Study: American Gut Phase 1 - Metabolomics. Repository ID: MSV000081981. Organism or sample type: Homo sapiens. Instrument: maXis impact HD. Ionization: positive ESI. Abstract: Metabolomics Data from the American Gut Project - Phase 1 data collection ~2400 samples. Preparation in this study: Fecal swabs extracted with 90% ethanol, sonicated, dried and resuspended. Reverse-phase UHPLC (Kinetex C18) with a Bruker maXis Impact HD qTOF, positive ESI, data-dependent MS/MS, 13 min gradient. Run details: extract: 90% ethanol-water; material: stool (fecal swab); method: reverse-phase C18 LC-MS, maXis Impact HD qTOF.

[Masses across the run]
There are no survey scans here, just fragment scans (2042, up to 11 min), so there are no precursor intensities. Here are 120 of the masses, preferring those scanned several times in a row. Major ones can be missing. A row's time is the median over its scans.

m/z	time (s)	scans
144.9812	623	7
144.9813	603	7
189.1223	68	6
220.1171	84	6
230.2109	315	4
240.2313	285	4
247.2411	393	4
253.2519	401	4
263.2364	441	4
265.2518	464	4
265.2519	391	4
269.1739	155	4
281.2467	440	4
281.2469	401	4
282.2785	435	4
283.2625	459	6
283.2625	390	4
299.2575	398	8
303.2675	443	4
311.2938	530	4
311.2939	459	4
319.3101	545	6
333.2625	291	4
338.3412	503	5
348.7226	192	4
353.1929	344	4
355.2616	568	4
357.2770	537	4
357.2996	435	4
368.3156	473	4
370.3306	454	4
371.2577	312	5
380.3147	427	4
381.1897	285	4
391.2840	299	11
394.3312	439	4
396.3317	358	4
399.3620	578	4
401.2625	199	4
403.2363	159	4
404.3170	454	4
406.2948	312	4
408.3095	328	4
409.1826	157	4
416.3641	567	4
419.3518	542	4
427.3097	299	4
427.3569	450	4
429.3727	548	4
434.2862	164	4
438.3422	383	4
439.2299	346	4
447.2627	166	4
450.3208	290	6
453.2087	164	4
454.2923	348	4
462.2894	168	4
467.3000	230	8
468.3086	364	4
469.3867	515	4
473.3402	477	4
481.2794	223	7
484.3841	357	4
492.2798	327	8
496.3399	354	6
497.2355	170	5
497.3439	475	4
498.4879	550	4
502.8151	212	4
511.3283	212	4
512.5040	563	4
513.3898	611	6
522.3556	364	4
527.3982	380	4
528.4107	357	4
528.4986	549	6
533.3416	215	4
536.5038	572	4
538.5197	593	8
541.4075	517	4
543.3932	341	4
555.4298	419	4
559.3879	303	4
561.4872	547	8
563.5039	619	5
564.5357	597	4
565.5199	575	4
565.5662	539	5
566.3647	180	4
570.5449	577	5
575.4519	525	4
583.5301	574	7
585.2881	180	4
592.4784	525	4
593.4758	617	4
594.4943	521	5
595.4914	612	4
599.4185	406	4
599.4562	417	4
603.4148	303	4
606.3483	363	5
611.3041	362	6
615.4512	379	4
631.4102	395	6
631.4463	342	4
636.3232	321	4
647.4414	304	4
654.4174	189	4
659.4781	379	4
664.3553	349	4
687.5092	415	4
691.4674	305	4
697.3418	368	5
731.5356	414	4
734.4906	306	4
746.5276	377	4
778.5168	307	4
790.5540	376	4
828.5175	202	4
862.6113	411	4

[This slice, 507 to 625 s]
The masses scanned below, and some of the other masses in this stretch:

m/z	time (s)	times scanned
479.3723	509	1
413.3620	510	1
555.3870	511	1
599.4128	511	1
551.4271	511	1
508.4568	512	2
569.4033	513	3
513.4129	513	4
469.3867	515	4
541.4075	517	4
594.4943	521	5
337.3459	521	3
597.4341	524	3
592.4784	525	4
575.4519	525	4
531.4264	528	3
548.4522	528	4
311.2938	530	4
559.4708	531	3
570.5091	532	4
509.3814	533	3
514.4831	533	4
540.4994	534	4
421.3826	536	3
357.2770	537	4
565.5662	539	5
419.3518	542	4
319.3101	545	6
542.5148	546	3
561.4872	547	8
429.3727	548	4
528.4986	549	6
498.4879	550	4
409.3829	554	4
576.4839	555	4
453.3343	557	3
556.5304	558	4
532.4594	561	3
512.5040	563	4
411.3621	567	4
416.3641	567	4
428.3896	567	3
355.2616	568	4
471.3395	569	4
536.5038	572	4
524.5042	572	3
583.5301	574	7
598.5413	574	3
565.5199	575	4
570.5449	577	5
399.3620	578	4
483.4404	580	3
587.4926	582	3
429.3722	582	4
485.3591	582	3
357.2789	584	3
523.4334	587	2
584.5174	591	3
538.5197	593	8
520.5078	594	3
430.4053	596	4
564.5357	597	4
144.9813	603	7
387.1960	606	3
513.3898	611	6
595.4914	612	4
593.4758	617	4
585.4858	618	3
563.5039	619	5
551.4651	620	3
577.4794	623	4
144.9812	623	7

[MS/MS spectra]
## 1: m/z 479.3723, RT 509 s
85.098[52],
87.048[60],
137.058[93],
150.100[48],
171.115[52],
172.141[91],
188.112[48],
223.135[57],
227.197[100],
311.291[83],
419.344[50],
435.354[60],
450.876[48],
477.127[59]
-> Tentative composition C29H51O5+. Some main peaks are unassigned, so the spectrum may be mixed.

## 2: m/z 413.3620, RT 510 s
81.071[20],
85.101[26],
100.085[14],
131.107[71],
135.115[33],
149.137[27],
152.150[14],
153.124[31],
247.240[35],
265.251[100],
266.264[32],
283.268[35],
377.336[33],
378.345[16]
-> A weak lead: MG 22:1, C25H48O4, [M+H]+. Some main peaks are unassigned, so the spectrum may be mixed.

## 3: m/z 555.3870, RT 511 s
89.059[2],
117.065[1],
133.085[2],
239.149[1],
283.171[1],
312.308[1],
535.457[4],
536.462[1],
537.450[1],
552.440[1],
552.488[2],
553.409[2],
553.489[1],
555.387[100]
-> Small ions: 117.065 C4H9N2O2+, 89.059 C4H9O2+.

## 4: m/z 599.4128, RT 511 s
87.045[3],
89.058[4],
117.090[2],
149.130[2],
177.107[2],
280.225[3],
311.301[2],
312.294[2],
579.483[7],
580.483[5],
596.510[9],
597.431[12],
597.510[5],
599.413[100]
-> Tentative composition C33H59O9+. A better scan would help confirm this.

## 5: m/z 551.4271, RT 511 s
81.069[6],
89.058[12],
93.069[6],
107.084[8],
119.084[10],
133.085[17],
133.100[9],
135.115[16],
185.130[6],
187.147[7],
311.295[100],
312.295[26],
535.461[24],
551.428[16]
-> The ion is C40H55O+. A better scan would help confirm this. Some main peaks are unassigned, so the spectrum may be mixed.

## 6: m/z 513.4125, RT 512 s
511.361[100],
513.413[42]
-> Tentative composition C28H58NaO6+. This ion alone may not settle the call. Some main peaks are unassigned, so the spectrum may be mixed.

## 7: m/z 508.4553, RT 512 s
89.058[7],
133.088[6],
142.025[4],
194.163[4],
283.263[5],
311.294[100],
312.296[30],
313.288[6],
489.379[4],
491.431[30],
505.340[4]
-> Tentative composition C28H62NO6+. This ion alone may not settle the call. Some main peaks are unassigned, so the spectrum may be mixed.

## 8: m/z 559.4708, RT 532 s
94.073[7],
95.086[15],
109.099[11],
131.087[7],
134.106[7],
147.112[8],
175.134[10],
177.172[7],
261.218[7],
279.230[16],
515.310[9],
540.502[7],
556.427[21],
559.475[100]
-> Small ions: 95.086 C7H11+.

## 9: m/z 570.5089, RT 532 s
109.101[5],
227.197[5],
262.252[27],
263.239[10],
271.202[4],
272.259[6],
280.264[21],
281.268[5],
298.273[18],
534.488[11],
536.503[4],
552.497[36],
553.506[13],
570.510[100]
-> Precursor loses H2O to 552.497. Small ions: 109.101 C8H13+.

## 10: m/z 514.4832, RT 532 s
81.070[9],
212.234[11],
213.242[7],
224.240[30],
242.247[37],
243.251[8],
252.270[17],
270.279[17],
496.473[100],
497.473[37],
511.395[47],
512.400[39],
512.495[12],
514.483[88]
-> The ion is C31H64NO4+. A better scan would help confirm this.

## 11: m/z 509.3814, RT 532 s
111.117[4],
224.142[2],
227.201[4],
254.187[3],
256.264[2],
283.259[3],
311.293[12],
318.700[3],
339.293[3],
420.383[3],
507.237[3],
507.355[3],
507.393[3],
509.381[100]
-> Tentative composition C30H53O6+. A better scan would help confirm this.

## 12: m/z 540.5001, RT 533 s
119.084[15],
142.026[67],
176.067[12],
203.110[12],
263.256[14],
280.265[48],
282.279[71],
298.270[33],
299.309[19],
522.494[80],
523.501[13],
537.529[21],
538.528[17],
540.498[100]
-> The ion is C33H66NO4+. A better scan would help confirm this.

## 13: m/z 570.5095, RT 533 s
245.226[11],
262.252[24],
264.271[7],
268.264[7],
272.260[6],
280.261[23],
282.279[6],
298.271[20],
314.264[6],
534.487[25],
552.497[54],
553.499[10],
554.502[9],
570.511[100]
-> Precursor loses H2O to 552.497, 2 H2O to 534.487. Tentative formulas, best first: C34H68NO5+, score 0.93. If right, neutral C34H67NO5, [M+H]+. Assuming C34H68NO5+: peaks explained: 552.497 C34H66NO4+, 534.487 C34H64NO3+, 298.271 C18H36NO2+, 280.261 C18H34NO+, 262.252 C18H32N+, 245.226 C18H29+.

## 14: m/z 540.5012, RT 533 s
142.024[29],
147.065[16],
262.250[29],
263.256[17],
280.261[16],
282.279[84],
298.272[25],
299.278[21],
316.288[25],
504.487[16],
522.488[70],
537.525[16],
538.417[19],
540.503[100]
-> Precursor loses H2O to 522.488.

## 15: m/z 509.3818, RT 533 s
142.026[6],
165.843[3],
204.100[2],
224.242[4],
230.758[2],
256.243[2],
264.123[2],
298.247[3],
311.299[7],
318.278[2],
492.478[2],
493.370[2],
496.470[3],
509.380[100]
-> Tentative composition C30H53O6+. A better scan would help confirm this.

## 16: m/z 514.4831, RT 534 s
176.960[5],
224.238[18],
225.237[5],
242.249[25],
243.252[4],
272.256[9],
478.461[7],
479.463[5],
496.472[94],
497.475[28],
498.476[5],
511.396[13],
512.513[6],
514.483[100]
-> Probably Cer 31:0;O3, C31H63NO4, as [M+H]+. A better scan would help confirm this.
Fragment ions:
  272.256 = C16H34NO2+
  478.461 = C31H60NO2+ (loss of 2 H2O)
  496.472 = C31H62NO3+ (loss of H2O)
  514.483 = precursor

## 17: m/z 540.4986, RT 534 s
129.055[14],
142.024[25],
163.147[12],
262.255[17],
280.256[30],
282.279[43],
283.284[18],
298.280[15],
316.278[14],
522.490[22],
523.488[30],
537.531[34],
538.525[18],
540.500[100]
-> Small ions: 163.147 C12H19+, 129.055 C6H9O3+.

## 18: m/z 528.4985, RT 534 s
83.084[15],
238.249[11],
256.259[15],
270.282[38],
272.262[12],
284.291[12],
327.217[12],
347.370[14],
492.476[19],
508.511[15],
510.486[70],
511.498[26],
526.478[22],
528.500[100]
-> Precursor loses H2O to 510.486, 2 H2O to 492.476. Small ions: 83.084 C6H11+.

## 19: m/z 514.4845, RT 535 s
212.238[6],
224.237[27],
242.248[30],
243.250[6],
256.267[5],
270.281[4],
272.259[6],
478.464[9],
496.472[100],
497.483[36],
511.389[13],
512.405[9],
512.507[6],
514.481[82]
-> Ion C31H64NO4+, likely [M+H]+ of C31H63NO4; structure open. Class: Sphingolipids.
Fragment ions:
  224.237 = C15H30N+
  496.472 = C31H62NO3+ (loss of H2O)
  514.481 = precursor

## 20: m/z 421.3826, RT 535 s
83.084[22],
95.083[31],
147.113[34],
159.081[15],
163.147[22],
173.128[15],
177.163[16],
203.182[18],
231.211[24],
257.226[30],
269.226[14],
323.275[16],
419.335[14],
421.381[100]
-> Tentative composition C31H49+. A better scan would help confirm this.

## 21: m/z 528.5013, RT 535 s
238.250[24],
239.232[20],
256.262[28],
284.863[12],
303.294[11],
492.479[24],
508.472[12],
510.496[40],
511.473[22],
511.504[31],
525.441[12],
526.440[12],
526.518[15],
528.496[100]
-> Precursor loses NH3 to 511.473, 2 H2O to 492.479.

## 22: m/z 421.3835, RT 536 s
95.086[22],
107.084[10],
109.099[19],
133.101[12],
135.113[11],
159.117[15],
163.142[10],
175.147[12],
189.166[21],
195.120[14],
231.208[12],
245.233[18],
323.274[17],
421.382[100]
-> Tentative composition C31H49+. A better scan would help confirm this.

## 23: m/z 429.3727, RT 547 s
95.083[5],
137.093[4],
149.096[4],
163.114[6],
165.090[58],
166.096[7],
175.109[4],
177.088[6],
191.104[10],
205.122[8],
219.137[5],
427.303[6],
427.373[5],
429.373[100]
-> Tentative formulas, best first: C29H49O2+, score 0.69. Assuming C29H49O2+: fragments: 219.137 C14H19O2+, 205.122 C13H17O2+, 165.090 C10H13O2+, 149.096 C10H13O+.

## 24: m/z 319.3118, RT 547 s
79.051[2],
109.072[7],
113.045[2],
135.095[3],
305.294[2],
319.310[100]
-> Tentative composition C21H39N2+. A better scan would help confirm this.

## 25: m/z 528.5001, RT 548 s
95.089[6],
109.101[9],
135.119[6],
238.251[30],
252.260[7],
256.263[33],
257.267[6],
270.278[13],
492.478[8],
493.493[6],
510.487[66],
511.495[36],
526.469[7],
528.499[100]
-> Precursor loses H2O to 510.487, 2 H2O to 492.478. Small ions: 109.101 C8H13+.

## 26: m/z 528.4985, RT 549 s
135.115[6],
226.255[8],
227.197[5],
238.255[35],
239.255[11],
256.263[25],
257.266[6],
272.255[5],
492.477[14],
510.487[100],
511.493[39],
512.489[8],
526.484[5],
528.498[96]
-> A weak lead: Cer 32:0;O3, C32H65NO4, [M+H]+. A better scan would help confirm this.
Fragment ions:
  256.263 = C16H34NO+
  272.255 = C16H34NO2+
  510.487 = C32H64NO3+ (loss of H2O)
  528.498 = precursor

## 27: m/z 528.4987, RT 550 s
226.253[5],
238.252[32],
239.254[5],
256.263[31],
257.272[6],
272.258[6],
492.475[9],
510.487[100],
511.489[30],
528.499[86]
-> Precursor loses H2O to 510.487. Tentative formulas, best first: C32H66NO4+, score 0.96. If right, neutral C32H65NO4, [M+H]+. Assuming C32H66NO4+: assigned ions: 510.487 C32H64NO3+, 492.475 C32H62NO2+, 272.258 C16H34NO2+, 256.263 C16H34NO+, 238.252 C16H32N+.

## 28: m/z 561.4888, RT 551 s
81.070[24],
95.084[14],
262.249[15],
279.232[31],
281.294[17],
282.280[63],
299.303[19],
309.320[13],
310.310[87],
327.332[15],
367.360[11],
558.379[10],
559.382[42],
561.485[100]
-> Tentative composition C36H65O4+. A better scan would help confirm this.

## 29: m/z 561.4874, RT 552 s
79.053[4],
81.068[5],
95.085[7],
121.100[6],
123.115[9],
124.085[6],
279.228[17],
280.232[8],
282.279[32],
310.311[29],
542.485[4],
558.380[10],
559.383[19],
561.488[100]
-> Small ions: 121.100 C9H13+, 95.085 C7H11+, 79.053 C6H7+.

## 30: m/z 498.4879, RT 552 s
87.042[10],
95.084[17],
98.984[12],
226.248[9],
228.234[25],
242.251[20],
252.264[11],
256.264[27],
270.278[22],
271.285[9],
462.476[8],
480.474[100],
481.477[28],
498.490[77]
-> Precursor loses H2O to 480.474. Tentative formulas, best first: C31H64NO3+, score 0.95. If right, neutral C31H63NO3, [M+H]+. Assuming C31H64NO3+: fragments: 480.474 C31H62NO2+, 270.278 C17H36NO+, 95.084 C7H11+.

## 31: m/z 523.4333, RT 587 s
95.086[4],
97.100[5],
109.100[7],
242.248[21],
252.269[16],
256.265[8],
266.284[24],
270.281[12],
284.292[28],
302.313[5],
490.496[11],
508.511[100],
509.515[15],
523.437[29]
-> Small ions: 109.100 C8H13+, 97.100 C7H13+.

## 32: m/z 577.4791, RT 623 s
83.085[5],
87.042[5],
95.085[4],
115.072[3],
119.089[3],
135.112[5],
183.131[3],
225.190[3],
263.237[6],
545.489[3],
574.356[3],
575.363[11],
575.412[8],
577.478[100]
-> Small ions: 135.112 C5H15N2O2+, 95.085 C7H11+, 83.085 C6H11+.

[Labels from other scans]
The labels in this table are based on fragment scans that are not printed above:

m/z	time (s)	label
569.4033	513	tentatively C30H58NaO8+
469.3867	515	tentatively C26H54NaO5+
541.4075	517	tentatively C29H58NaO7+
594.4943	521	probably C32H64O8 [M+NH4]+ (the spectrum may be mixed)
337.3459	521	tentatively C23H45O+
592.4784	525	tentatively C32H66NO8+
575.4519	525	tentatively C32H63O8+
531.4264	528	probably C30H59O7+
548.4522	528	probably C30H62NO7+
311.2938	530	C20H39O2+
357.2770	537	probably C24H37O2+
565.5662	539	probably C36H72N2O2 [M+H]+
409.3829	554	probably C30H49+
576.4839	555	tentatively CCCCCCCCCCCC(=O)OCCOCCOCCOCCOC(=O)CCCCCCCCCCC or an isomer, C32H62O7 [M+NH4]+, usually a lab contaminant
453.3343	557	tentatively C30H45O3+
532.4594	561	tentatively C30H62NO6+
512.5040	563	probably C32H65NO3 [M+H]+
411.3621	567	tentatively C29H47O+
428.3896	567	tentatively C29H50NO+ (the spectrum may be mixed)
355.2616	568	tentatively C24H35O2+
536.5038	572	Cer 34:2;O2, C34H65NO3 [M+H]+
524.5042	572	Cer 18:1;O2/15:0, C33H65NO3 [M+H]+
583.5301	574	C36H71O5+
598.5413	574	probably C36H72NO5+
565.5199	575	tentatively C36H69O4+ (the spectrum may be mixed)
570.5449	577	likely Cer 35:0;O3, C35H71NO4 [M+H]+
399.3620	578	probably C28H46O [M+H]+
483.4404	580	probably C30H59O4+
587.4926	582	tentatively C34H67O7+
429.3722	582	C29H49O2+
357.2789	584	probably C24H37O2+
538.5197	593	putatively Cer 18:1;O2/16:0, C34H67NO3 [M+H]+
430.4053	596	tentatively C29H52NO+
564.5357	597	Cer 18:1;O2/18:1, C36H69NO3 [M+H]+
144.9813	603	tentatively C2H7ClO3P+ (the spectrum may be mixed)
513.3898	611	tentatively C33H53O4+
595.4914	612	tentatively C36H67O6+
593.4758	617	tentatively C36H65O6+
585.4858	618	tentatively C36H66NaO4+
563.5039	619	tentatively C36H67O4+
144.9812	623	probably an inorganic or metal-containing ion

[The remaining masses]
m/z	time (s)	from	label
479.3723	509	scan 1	tentatively C29H51O5+ (the spectrum may be mixed)
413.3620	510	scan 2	tentatively MG 22:1, C25H48O4 [M+H]+ (the spectrum may be mixed)
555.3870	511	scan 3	unknown
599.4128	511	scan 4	tentatively C33H59O9+
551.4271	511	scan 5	probably C40H55O+ (the spectrum may be mixed)
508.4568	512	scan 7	tentatively C28H62NO6+ (the spectrum may be mixed)
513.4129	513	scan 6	tentatively C28H58NaO6+ (the spectrum may be mixed)
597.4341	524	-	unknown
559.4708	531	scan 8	unknown
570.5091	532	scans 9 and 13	unknown
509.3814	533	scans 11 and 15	tentatively C30H53O6+
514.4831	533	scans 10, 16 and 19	likely Cer 31:0;O3, C31H63NO4 [M+H]+
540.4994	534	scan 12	probably C33H66NO4+
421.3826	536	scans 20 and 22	tentatively C31H49+
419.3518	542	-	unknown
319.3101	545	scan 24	tentatively C21H39N2+
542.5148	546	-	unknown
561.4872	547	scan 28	tentatively C36H65O4+
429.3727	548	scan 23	unknown
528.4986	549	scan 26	tentatively Cer 32:0;O3, C32H65NO4 [M+H]+
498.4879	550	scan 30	unknown
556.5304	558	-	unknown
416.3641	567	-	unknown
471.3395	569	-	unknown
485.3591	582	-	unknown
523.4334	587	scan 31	unknown
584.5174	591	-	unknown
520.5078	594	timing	probably [M+H-H2O]+ of the molecule that gives 538.5197 (putatively Cer 18:1;O2/16:0)
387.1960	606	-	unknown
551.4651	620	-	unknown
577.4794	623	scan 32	unknown

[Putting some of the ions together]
- At 593 s, 2 masses probably come from one molecule, putatively Cer 18:1;O2/16:0 (C34H67NO3): 538.5197 [M+H]+ and 520.5078 [M+H-H2O]+.